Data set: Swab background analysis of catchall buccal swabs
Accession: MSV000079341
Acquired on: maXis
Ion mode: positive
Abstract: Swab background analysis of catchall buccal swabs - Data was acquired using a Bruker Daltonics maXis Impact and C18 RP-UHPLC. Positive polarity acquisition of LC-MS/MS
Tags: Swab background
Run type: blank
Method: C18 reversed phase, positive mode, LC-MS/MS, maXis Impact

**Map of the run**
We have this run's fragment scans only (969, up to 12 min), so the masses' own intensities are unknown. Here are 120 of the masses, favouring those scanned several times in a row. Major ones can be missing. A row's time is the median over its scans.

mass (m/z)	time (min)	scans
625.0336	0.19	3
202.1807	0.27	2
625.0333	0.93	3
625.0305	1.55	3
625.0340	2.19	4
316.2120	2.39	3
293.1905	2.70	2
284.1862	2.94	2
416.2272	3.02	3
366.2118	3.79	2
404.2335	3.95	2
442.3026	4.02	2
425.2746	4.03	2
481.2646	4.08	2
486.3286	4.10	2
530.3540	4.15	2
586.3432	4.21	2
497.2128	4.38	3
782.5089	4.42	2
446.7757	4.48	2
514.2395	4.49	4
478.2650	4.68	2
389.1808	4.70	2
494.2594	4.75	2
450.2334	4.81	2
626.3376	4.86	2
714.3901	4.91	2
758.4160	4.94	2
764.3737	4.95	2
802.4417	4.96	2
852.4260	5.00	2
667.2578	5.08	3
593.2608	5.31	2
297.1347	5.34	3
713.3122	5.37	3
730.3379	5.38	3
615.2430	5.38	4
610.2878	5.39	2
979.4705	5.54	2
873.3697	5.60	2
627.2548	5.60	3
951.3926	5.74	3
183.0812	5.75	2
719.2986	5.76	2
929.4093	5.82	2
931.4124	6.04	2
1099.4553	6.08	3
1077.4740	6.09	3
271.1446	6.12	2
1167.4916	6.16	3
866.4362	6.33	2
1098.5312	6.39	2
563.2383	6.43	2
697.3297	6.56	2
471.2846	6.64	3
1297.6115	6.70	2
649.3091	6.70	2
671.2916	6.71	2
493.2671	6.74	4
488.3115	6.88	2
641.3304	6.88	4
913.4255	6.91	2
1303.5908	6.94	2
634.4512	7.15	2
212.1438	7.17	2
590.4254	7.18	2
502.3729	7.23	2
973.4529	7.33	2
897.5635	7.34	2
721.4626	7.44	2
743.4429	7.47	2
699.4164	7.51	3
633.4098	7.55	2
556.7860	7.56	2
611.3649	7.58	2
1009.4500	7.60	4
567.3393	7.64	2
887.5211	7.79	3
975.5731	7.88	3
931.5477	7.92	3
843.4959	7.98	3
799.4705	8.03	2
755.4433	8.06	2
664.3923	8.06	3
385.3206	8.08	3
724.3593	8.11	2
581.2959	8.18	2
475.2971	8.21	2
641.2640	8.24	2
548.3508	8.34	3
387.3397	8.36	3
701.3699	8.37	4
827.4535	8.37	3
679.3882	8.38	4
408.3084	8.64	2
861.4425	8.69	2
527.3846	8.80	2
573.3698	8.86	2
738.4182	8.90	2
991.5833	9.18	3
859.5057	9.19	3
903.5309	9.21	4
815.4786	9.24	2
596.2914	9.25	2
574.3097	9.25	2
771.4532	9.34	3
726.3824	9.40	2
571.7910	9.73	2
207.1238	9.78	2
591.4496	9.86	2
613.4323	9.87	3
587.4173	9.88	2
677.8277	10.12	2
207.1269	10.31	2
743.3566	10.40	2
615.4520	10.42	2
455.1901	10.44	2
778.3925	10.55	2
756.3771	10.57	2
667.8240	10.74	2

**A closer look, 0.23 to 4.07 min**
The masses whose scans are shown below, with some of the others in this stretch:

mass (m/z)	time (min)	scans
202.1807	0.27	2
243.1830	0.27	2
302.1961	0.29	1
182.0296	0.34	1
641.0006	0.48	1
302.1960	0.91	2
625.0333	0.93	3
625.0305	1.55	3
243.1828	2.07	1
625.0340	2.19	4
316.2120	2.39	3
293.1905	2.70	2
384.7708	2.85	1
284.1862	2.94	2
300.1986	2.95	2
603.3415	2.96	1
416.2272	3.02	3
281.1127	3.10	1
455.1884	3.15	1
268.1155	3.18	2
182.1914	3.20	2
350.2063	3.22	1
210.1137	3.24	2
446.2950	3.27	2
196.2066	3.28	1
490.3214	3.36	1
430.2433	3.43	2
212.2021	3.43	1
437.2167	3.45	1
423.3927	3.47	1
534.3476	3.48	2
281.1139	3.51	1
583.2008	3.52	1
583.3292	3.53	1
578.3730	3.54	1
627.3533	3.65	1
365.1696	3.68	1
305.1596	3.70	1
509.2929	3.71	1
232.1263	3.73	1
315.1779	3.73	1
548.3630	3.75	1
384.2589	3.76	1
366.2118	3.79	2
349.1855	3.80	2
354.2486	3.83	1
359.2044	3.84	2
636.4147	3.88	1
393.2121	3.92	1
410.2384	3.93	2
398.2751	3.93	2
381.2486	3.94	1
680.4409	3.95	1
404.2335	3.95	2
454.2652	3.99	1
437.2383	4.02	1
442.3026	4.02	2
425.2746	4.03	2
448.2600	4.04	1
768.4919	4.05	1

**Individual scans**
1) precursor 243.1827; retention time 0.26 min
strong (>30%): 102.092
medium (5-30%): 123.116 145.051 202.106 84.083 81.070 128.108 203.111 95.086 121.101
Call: Small ions: 95.086 C7H11+, 84.083 C5H10N+.

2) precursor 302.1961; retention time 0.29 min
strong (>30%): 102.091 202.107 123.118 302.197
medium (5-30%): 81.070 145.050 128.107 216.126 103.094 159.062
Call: Ion C15H28NO5+, likely [M+H]+ of C15H27NO5; structure open. (p = 0.79).
Fragment ions: 81.070 = C6H9+; 102.091 = C5H12NO+; 123.118 = C9H15+; 128.107 = C7H14NO+; 145.050 = C6H9O4+; 202.107 = C9H16NO4+; 302.197 = C15H28NO5+ precursor
Chance of each structure for C15H27NO5 [M+H]+: CC1(C)CC(OC(=O)CCC(=O)O)CC(C)(C)N1CCO 10%; CCON1C(C)(C)CC(OC(=O)CCC(=O)O)CC1(C)C 9%; CC1(C)CC(O)CC(C)(C)N1CCOC(=O)CCC(=O)O 8%; other 73%

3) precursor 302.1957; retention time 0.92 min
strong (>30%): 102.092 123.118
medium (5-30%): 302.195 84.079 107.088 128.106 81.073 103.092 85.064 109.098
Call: Best ion formula, uncertain: C15H28NO5+. (p = 0.82).
Fragment ions: 84.079 = C5H10N+; 85.064 = C5H9O+; 102.092 = C5H12NO+; 123.118 = C9H15+; 128.106 = C7H14NO+; 302.195 = C15H28NO5+ precursor

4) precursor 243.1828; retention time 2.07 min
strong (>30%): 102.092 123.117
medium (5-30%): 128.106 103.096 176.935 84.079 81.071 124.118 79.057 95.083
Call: Small ions: 84.079 C5H10N+, 81.071 C6H9+.

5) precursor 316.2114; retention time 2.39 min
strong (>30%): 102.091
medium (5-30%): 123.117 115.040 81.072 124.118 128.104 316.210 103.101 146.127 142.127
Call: Ion C16H30NO5+, likely [M+H]+ of C16H29NO5; structure open. A better scan would help confirm this. (p = 0.85).
Fragment ions: 81.072 = C6H9+; 102.091 = C5H12NO+; 115.040 = C5H7O3+; 123.117 = C9H15+; 316.210 = C16H30NO5+ precursor
Chance of each structure for C16H29NO5 [M+H]+: COC(=O)CCC(=O)OCCN1C(C)(C)CC(O)CC1(C)C 9%; CC1(C)CC(OC(=O)CCCC(=O)O)CC(C)(C)N1CCO (in silico) 3%; other 88%

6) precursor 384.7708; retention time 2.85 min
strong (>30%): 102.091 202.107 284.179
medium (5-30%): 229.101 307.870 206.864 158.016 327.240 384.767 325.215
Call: Not annotated.

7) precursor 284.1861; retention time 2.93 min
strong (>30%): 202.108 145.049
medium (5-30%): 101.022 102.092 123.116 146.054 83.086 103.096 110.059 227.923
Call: Best ion formula, uncertain: C15H26NO4+. (p = 0.60).
Fragment ions: 83.086 = C6H11+; 101.022 = C4H5O3+; 102.092 = C5H12NO+; 110.059 = C6H8NO+; 123.116 = C9H15+; 145.049 = C6H9O4+; 202.108 = C9H16NO4+ (C6H10 lost)

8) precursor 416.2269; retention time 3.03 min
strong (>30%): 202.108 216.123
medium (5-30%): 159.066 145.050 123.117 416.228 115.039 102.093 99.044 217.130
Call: Ion C20H34NO8+, likely [M+H]+ of C20H33NO8; structure open. (p = 0.90).
Fragment ions: 99.044 = C5H7O2+; 102.093 = C5H12NO+; 115.039 = C5H7O3+; 123.117 = C9H15+; 145.050 = C6H9O4+; 159.066 = C7H11O4+; 202.108 = C9H16NO4+; 216.123 = C10H18NO4+
Chance of each structure for C20H33NO8 [M+H]+: COC(=O)CCC(=O)OC1CC(C)(C)N(CCOC(=O)CCC(=O)O)C(C)(C)C1 (in silico) 21%; other 79%

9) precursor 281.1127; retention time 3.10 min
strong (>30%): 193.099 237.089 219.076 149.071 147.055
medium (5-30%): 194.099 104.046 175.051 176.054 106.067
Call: Mass differences fit C5H8O4 to 149.071. Formula candidates: C13H17N2O5+ 0.38.

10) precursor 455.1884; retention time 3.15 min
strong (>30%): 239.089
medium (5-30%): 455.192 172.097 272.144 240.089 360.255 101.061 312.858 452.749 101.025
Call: Tentatively Lactone G (AA-DEG), O=C1CCCCC(=O)OCCOCCO1 (C10H16O5, [2M+Na]+). Another ion of the same compound would help confirm this. (p = 0.58).
Fragment ions: 101.025 = C4H5O3+; 101.061 = C5H9O2+; 455.192 = C20H32NaO10+ precursor

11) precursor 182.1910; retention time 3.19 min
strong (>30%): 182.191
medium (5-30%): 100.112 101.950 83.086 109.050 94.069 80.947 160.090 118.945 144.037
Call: Best ion formula, uncertain: C12H24N+.

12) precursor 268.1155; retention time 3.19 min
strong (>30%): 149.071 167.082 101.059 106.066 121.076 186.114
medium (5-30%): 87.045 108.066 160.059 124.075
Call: Small ions: 87.045 C4H7O2+.

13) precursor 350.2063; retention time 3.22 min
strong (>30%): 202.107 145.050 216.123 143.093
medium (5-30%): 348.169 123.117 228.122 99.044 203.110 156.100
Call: Formula candidates: C18H28N3O4+ 0.19.

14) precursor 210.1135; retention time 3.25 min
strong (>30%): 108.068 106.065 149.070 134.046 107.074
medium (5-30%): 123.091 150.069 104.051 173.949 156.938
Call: Unassigned.

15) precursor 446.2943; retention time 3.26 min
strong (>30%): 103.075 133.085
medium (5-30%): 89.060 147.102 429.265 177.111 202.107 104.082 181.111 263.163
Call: Best ion formula, uncertain: C19H44NO10+. (p = 0.58).
Fragment ions: 89.060 = C4H9O2+; 103.075 = C5H11O2+; 133.085 = C6H13O3+; 147.102 = C7H15O3+; 177.111 = C8H17O4+; 202.107 = C9H16NO4+; 429.265 = C19H41O10+ (NH3 lost)
Chance of each structure for C19H40O10 [M+NH4]+: nonaethylene glycol monomethyl ether, COCCOCCOCCOCCOCCOCCOCCOCCOCCO 44%; other 56%

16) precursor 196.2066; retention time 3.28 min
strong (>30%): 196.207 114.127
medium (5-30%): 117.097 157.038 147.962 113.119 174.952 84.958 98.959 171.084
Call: Likely N,N-Dicyclohexylmethylamine, CN(C1CCCCC1)C1CCCCC1 (C13H25N, [M+H]+). (p = 0.82). Class: Organonitrogen compounds. A better scan would help confirm this.
Fragment ions: 114.127 = C7H16N+ from *N(C)C1CCCCC1; 196.207 = C13H26N+ precursor
Chance of each structure for C13H25N [M+H]+: N,N-Dicyclohexylmethylamine, CN(C1CCCCC1)C1CCCCC1 82%; N-hept-6-enylcyclohexanamine, C=CCCCCCNC1CCCCC1 5%; other 13%

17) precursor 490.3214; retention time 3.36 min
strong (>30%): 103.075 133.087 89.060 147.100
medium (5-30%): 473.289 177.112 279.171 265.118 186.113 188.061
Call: Best ion formula, uncertain: C21H48NO11+. (p = 0.69).
Fragment ions: 89.060 = C4H9O2+; 103.075 = C5H11O2+; 133.087 = C6H13O3+; 177.112 = C8H17O4+; 186.113 = C9H16NO3+
Chance of each structure for C21H44O11 [M+NH4]+: COCCOCCOCCOCCOCCOCCOCCOCCOCCOCCO 48%; other 52%

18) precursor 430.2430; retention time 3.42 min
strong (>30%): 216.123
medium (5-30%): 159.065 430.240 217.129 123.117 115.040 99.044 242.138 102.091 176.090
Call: Likely COC(=O)CCC(=O)OCCN1C(C)(C)CC(OC(=O)CCC(=O)OC)CC1(C)C (C21H35NO8, [M+H]+). (p = 0.76).
Fragment ions: 99.044 = C5H7O2+; 102.091 = C5H12NO+; 115.040 = C5H7O3+ from *C(=O)CCC(=O)OC; 123.117 = C9H15+; 159.065 = C7H11O4+ from *CCOC(=O)CCC(=O)OC; 176.090 = C7H14NO4+; 216.123 = C10H18NO4+; 242.138 = C12H20NO4+; 430.240 = C21H36NO8+ precursor
Chance of each structure for C21H35NO8 [M+H]+: COC(=O)CCC(=O)OCCN1C(C)(C)CC(OC(=O)CCC(=O)OC)CC1(C)C 76%; other 24%

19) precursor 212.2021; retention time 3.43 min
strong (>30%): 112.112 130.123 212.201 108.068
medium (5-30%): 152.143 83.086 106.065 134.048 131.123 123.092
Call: Ion C13H26NO+, likely [M+H]+ of C13H25NO; structure open. A better scan would help confirm this. (p = 0.91).
Fragment ions: 83.086 = C6H11+; 112.112 = C7H14N+; 130.123 = C7H16NO+ (C6H10 lost); 152.143 = C10H18N+ (C3H8O lost); 212.201 = C13H26NO+ precursor
Chance of each structure for C13H25NO [M+H]+: N-cyclohexyl-N-methylcyclohexanamine oxide, C[N+]([O-])(C1CCCCC1)C1CCCCC1 (in silico) 8%; 2-[cyclohexyl(methyl)amino]cyclohexan-1-ol, CN(C1CCCCC1)C1CCCCC1O 6%; other 86%

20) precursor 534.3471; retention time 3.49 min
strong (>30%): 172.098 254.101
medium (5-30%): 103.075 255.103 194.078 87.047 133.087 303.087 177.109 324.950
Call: Best ion formula, uncertain: C23H52NO12+. A better scan would help confirm this. (p = 0.78).
Fragment ions: 103.075 = C5H11O2+; 133.087 = C6H13O3+; 172.098 = C8H14NO3+

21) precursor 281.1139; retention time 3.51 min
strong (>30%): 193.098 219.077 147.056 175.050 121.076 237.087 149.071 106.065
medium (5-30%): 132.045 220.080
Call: Ion C13H17N2O5+, likely [M+H]+ of C13H16N2O5; structure open. (p = 0.74).
Fragment ions: 106.065 = C7H8N+; 121.076 = C7H9N2+; 132.045 = C8H6NO+; 147.056 = C8H7N2O+; 149.071 = C8H9N2O+; 175.050 = C9H7N2O2+; 193.098 = C10H13N2O2+ (C3H4O3 lost); 219.077 = C11H11N2O3+ (C2H6O2 lost); 237.087 = C11H13N2O4+ (C2H4O lost)
Chance of each structure: Cc1ccc(NC(=O)OCCO)cc1NC(=O)OCCO as [M+H-H2O]+ 11%; C=COC(=O)Nc1cc(NC(=O)OCCO)ccc1C as [M+H]+ (in silico) 3%; other 86%

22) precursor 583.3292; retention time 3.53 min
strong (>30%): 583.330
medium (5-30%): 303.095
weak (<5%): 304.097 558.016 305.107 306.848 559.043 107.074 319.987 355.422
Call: Best ion formula, uncertain: C25H52NaO13+. Another ion of the same compound would help confirm this. (p = 0.73).
Fragment ions: 303.095 = C9H19O11+; 305.107 = C9H21O11+; 583.330 = C25H52NaO13+ precursor

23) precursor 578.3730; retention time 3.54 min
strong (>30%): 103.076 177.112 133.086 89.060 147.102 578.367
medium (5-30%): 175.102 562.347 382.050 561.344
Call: Ion formula C25H56NO13+; adduct and structure open. (p = 0.92). Class: Organooxygen compounds.
Fragment ions: 89.060 = C4H9O2+; 103.076 = C5H11O2+; 133.086 = C6H13O3+; 147.102 = C7H15O3+; 177.112 = C8H17O4+; 561.344 = C25H53O13+ (NH3 lost); 562.347 = C24H52NO13+ (CH4 lost)

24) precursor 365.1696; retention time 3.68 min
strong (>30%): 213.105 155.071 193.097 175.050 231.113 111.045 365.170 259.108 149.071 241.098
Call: Unknown.

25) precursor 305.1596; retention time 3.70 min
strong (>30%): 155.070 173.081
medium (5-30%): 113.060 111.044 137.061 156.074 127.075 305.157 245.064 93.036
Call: Ion C14H25O7+, likely [M+H]+ of C14H24O7; structure open. A better scan would help confirm this. (p = 0.80).
Fragment ions: 111.044 = C6H7O2+; 113.060 = C6H9O2+; 127.075 = C7H11O2+; 137.061 = C8H9O2+; 155.070 = C8H11O3+; 173.081 = C8H13O4+; 305.157 = C14H25O7+ precursor
Chance of each structure: 1,4,7,10,13-pentaoxacyclononadecane-14,19-dione, O=C1CCCCC(=O)OCCOCCOCCOCCO1 as [M+H]+ 30%; bis[2-(2-hydroxyethoxy)ethyl] hexanedioate, O=C(CCCCC(=O)OCCOCCO)OCCOCCO as [M+H-H2O]+ 7%; other 63%

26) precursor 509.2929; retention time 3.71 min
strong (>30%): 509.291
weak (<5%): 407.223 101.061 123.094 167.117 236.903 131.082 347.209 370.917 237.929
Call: Best ion formula, uncertain: C22H46NaO11+. Another ion of the same compound would help confirm this.

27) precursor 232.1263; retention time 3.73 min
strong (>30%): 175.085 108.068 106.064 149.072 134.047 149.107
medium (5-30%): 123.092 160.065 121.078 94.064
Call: Unassigned.

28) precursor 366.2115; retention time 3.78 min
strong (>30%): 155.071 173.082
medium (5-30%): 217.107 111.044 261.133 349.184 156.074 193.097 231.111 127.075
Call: Ion C16H32NO8+, likely [M+NH4]+ of C16H28O8; structure open. (p = 0.96).
Fragment ions: 111.044 = C6H7O2+; 127.075 = C7H11O2+; 155.071 = C8H11O3+; 173.082 = C8H13O4+; 217.107 = C10H17O5+; 261.133 = C12H21O6+; 349.184 = C16H29O8+ (NH3 lost)

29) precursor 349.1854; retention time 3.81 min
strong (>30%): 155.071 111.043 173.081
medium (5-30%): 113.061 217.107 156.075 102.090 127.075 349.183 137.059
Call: Comes out with scan 28, and the two masses fit one molecule, C16H28O8, as [M+NH4]+ there and [M+H]+ here. So this ion is probably C16H29O8+.
Fragment ions: 111.043 = C6H7O2+; 113.061 = C6H9O2+; 127.075 = C7H11O2+; 137.059 = C8H9O2+; 155.071 = C8H11O3+; 173.081 = C8H13O4+; 217.107 = C10H17O5+; 349.183 = C16H29O8+ precursor

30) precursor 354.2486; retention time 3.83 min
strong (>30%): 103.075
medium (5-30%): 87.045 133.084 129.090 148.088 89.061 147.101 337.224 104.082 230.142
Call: Ion C16H36NO7+, likely [M+NH4]+ of C16H32O7; structure open. (p = 0.81). Class: Organooxygen compounds. A better scan would help confirm this.
Fragment ions: 87.045 = C4H7O2+; 89.061 = C4H9O2+; 103.075 = C5H11O2+; 129.090 = C7H13O2+; 133.084 = C6H13O3+; 147.101 = C7H15O3+; 337.224 = C16H33O7+ (NH3 lost)

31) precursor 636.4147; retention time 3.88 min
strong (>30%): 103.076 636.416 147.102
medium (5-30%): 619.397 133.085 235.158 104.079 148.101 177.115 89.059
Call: Ion C28H62NO14+, likely [M+NH4]+ of C28H58O14; structure open. (p = 0.81). Class: Organooxygen compounds. A better scan would help confirm this.
Fragment ions: 89.059 = C4H9O2+; 103.076 = C5H11O2+; 133.085 = C6H13O3+; 147.102 = C7H15O3+; 619.397 = C28H59O14+ (NH3 lost); 636.416 = C28H62NO14+ precursor
Chance of each structure for C28H58O14 [M+NH4]+: COCCOCCOCCOCCOCCOCCOCCOCCOCCOCCOCCOCCOCCOC 35%; other 65%

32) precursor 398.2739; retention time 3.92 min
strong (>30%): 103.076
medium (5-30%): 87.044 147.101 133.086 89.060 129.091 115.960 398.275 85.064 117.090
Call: Tentatively C=CCOCCOCCOCCOCCOCCOCCOCCOC (C18H36O8, [M+NH4]+). (p = 0.67). Class: Organooxygen compounds.
Fragment ions: 85.064 = C5H9O+; 87.044 = C4H7O2+; 89.060 = C4H9O2+; 103.076 = C5H11O2+; 117.090 = C6H13O2+; 129.091 = C7H13O2+; 133.086 = C6H13O3+; 147.101 = C7H15O3+; 398.275 = C18H40NO8+ precursor
Chance of each structure for C18H36O8 [M+NH4]+: C=CCOCCOCCOCCOCCOCCOCCOCCOC 67%; other 33%

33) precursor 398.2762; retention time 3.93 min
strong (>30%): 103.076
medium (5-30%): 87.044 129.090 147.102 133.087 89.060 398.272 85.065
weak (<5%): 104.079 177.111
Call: Tentatively C=CCOCCOCCOCCOCCOCCOCCOCCOC (C18H36O8, [M+NH4]+). (p = 0.68). Class: Organooxygen compounds.
Fragment ions: 85.065 = C5H9O+; 87.044 = C4H7O2+; 89.060 = C4H9O2+; 103.076 = C5H11O2+; 129.090 = C7H13O2+; 133.087 = C6H13O3+; 147.102 = C7H15O3+; 177.111 = C8H17O4+; 398.272 = C18H40NO8+ precursor
Chance of each structure for C18H36O8 [M+NH4]+: C=CCOCCOCCOCCOCCOCCOCCOCCOC 68%; other 32%

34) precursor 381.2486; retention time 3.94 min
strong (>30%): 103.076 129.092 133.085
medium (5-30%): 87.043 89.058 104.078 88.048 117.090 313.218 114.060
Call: Appears at about the same time as scan 32, and the two masses fit one molecule, C18H36O8, as [M+NH4]+ there and [M+H]+ here. That would make the ion C18H37O8+.

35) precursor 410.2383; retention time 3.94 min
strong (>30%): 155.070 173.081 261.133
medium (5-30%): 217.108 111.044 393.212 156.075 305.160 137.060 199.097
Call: Ion C18H36NO9+, likely [M+NH4]+ of C18H32O9; structure open. (p = 0.88).
Fragment ions: 111.044 = C6H7O2+; 137.060 = C8H9O2+; 155.070 = C8H11O3+; 173.081 = C8H13O4+; 199.097 = C10H15O4+; 217.108 = C10H17O5+; 261.133 = C12H21O6+; 305.160 = C14H25O7+; 393.212 = C18H33O9+ (NH3 lost)
Chance of each structure for C18H32O9 [M+NH4]+: O=C1CCCCC(=O)OCCOCCOCCOCCOCCOCCO1 (in silico) 12%; other 88%

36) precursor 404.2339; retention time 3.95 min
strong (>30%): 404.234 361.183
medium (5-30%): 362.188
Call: Ion C25H30N3O2+, likely [M+H]+ of C25H29N3O2; structure open. (p = 0.73)

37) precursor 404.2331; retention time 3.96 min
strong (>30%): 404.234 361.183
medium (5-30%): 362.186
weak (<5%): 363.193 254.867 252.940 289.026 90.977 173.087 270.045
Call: Ion formula C25H30N3O2+; adduct and structure open. A better scan would help confirm this. (p = 0.93)

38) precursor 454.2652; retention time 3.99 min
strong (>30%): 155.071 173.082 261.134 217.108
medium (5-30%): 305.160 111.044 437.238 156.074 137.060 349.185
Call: Ion C20H40NO10+, likely [M+NH4]+ of C20H36O10; structure open. (p = 0.99). Class: Carboxylic acids and derivatives.
Fragment ions: 111.044 = C6H7O2+; 137.060 = C8H9O2+; 155.071 = C8H11O3+; 173.082 = C8H13O4+; 217.108 = C10H17O5+; 261.134 = C12H21O6+; 305.160 = C14H25O7+; 349.185 = C16H29O8+; 437.238 = C20H37O10+ (NH3 lost)
Chance of each structure for C20H36O10 [M+NH4]+: O=C1CCCCC(=O)OCCOCCOCCOCCOCCOCCOCCO1 (in silico) 15%; other 85%

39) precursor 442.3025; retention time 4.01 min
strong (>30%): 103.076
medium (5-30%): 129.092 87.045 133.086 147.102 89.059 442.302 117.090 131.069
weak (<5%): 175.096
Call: Ion C20H44NO9+, likely [M+NH4]+ of C20H40O9; structure open. (p = 0.90). Class: Organooxygen compounds.
Fragment ions: 87.045 = C4H7O2+; 89.059 = C4H9O2+; 103.076 = C5H11O2+; 117.090 = C6H13O2+; 129.092 = C7H13O2+; 131.069 = C6H11O3+; 133.086 = C6H13O3+; 147.102 = C7H15O3+; 175.096 = C8H15O4+; 442.302 = C20H44NO9+ precursor
Chance of each structure for C20H40O9 [M+NH4]+: C=CCOCCOCCOCCOCCOCCOCCOCCOCCOC 44%; COCCOCCOCCOCCOCCOCCOCCC(=O)OC(C)(C)C 4%; C=C(C)OCCOCCOCCOCCOCCOCCOCCOCCOC (in silico) 3%; other 49%

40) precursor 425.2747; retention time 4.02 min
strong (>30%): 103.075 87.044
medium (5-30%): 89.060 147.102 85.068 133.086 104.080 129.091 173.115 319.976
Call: Appears at about the same time as scan 39, and the two masses fit one molecule, C20H40O9, as [M+NH4]+ there and [M+H]+ here. The ion is then C20H41O9+.
Fragment ions: 87.044 = C4H7O2+; 89.060 = C4H9O2+; 103.075 = C5H11O2+; 129.091 = C7H13O2+; 133.086 = C6H13O3+; 147.102 = C7H15O3+
Chance of each structure for C20H40O9 [M+H]+: C=CCOCCOCCOCCOCCOCCOCCOCCOCCOC 47%; C=C(C)OCCOCCOCCOCCOCCOCCOCCOCCOC (in silico) 3%; other 50%

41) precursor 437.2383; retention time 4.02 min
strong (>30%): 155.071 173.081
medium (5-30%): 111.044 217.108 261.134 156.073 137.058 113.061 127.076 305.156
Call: Appears at about the same time as scan 38, and the two masses fit one molecule, C20H36O10, as [M+NH4]+ there and [M+H]+ here. So this ion is probably C20H37O10+.
Fragment ions: 111.044 = C6H7O2+; 113.061 = C6H9O2+; 127.076 = C7H11O2+; 137.058 = C8H9O2+; 155.071 = C8H11O3+; 173.081 = C8H13O4+; 217.108 = C10H17O5+; 261.134 = C12H21O6+; 305.156 = C14H25O7+
Chance of each structure for C20H36O10 [M+H]+: O=C1CCCCC(=O)OCCOCCOCCOCCOCCOCCOCCO1 (in silico) 14%; other 86%

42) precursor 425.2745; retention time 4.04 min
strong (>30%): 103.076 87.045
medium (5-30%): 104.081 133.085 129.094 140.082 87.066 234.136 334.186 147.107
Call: Comes out with scan 39, and the two masses fit one molecule, C20H40O9, as [M+NH4]+ there and [M+H]+ here. So this ion is probably C20H41O9+.
Fragment ions: 87.045 = C4H7O2+; 103.076 = C5H11O2+; 133.085 = C6H13O3+
Chance of each structure for C20H40O9 [M+H]+: C=CCOCCOCCOCCOCCOCCOCCOCCOCCOC 42%; C=C(C)OCCOCCOCCOCCOCCOCCOCCOCCOC (in silico) 3%; other 55%

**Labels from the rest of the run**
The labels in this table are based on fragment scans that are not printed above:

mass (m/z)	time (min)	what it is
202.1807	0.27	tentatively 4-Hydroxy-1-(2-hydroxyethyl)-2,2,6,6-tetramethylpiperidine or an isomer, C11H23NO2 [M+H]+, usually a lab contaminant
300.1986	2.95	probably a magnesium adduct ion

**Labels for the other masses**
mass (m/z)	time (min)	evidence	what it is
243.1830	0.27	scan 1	unlabelled
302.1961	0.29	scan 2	probably C15H27NO5 [M+H]+
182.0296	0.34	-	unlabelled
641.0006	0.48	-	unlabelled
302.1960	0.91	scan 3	tentatively C15H28NO5+
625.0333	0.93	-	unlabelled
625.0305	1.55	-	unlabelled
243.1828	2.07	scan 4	unlabelled
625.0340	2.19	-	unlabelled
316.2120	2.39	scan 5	probably C16H29NO5 [M+H]+
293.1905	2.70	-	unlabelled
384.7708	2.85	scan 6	unlabelled
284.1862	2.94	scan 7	tentatively C15H26NO4+
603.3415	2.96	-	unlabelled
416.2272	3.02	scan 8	probably C20H33NO8 [M+H]+
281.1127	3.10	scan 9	unlabelled
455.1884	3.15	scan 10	tentatively Lactone G (AA-DEG), C10H16O5 [2M+Na]+, usually a lab contaminant
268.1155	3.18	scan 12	unlabelled
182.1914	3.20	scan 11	tentatively C12H24N+
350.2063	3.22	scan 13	unlabelled
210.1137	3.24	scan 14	unlabelled
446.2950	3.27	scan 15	tentatively C19H44NO10+
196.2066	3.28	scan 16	likely N,N-Dicyclohexylmethylamine, C13H25N [M+H]+, usually a lab contaminant
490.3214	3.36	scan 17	tentatively C21H48NO11+
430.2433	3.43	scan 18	likely COC(=O)CCC(=O)OCCN1C(C)(C)CC(OC(=O)CCC(=O)OC)CC1(C)C, C21H35NO8 [M+H]+, usually a lab contaminant
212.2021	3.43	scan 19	probably C13H25NO [M+H]+
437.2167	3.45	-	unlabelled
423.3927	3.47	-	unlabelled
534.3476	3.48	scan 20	tentatively C23H52NO12+
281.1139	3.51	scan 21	probably C13H16N2O5 [M+H]+
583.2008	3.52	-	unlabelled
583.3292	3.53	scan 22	tentatively C25H52NaO13+
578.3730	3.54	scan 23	C25H56NO13+
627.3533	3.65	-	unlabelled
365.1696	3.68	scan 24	unlabelled
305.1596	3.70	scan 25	probably C14H24O7 [M+H]+, in a PEG-type series, so probably a contaminant
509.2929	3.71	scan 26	tentatively C22H46NaO11+
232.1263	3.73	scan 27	unlabelled
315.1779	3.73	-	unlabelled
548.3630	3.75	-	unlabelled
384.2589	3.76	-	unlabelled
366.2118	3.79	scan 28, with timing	probably [M+NH4]+ of the molecule that gives 349.1855 (C16H28O8), in a PEG-type series, so probably a contaminant
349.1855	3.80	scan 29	probably C16H28O8 [M+H]+, in a PEG-type series, so probably a contaminant
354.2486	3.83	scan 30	probably C16H32O7 [M+NH4]+, in a PEG-type series, so probably a contaminant
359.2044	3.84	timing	probably [M+Na]+ of the molecule that gives 354.2486 (C16H32O7), in a PEG-type series, so probably a contaminant
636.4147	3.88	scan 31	probably C28H58O14 [M+NH4]+
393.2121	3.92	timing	probably [M+H]+ of the molecule that gives 410.2384 (C18H32O9), in a PEG-type series, so probably a contaminant
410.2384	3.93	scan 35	probably C18H32O9 [M+NH4]+, in a PEG-type series, so probably a contaminant
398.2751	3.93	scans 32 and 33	tentatively C=CCOCCOCCOCCOCCOCCOCCOCCOC, C18H36O8 [M+NH4]+, usually a lab contaminant
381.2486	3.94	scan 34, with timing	probably [M+H]+ of the molecule that gives 398.2751 (tentatively C=CCOCCOCCOCCOCCOCCOCCOCCOC), usually a lab contaminant
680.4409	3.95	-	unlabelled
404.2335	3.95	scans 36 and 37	probably C25H29N3O2 [M+H]+
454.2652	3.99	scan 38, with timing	probably [M+NH4]+ of the molecule that gives 437.2383 (C20H36O10), in a PEG-type series, so probably a contaminant
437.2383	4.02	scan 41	probably C20H36O10 [M+H]+, in a PEG-type series, so probably a contaminant
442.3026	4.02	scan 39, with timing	probably [M+NH4]+ of the molecule that gives 425.2746 (C20H40O9), in a PEG-type series, so probably a contaminant
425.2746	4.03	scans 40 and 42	probably C20H40O9 [M+H]+, in a PEG-type series, so probably a contaminant
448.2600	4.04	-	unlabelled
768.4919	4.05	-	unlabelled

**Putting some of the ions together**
- At 3.80 min, 2 masses probably come from one molecule, C16H28O8, in a PEG-type series, so probably a contaminant: 349.1855 [M+H]+ and 366.2118 [M+NH4]+.
- At 3.83 min, 2 masses probably come from one molecule, C16H32O7, in a PEG-type series, so probably a contaminant: 354.2486 [M+NH4]+ and 359.2044 [M+Na]+.
- At 3.93 min, 2 masses probably come from one molecule, C18H32O9, in a PEG-type series, so probably a contaminant: 410.2384 [M+NH4]+ and 393.2121 [M+H]+.
- At 3.93 min, 2 masses probably come from one molecule, tentatively C=CCOCCOCCOCCOCCOCCOCCOCCOC (C18H36O8), usually a lab contaminant: 398.2751 [M+NH4]+ and 381.2486 [M+H]+.
- At 4.02 min, 2 masses probably come from one molecule, C20H36O10, in a PEG-type series, so probably a contaminant: 437.2383 [M+H]+ and 454.2652 [M+NH4]+.
- At 4.03 min, 2 masses probably come from one molecule, C20H40O9, in a PEG-type series, so probably a contaminant: 425.2746 [M+H]+ and 442.3026 [M+NH4]+.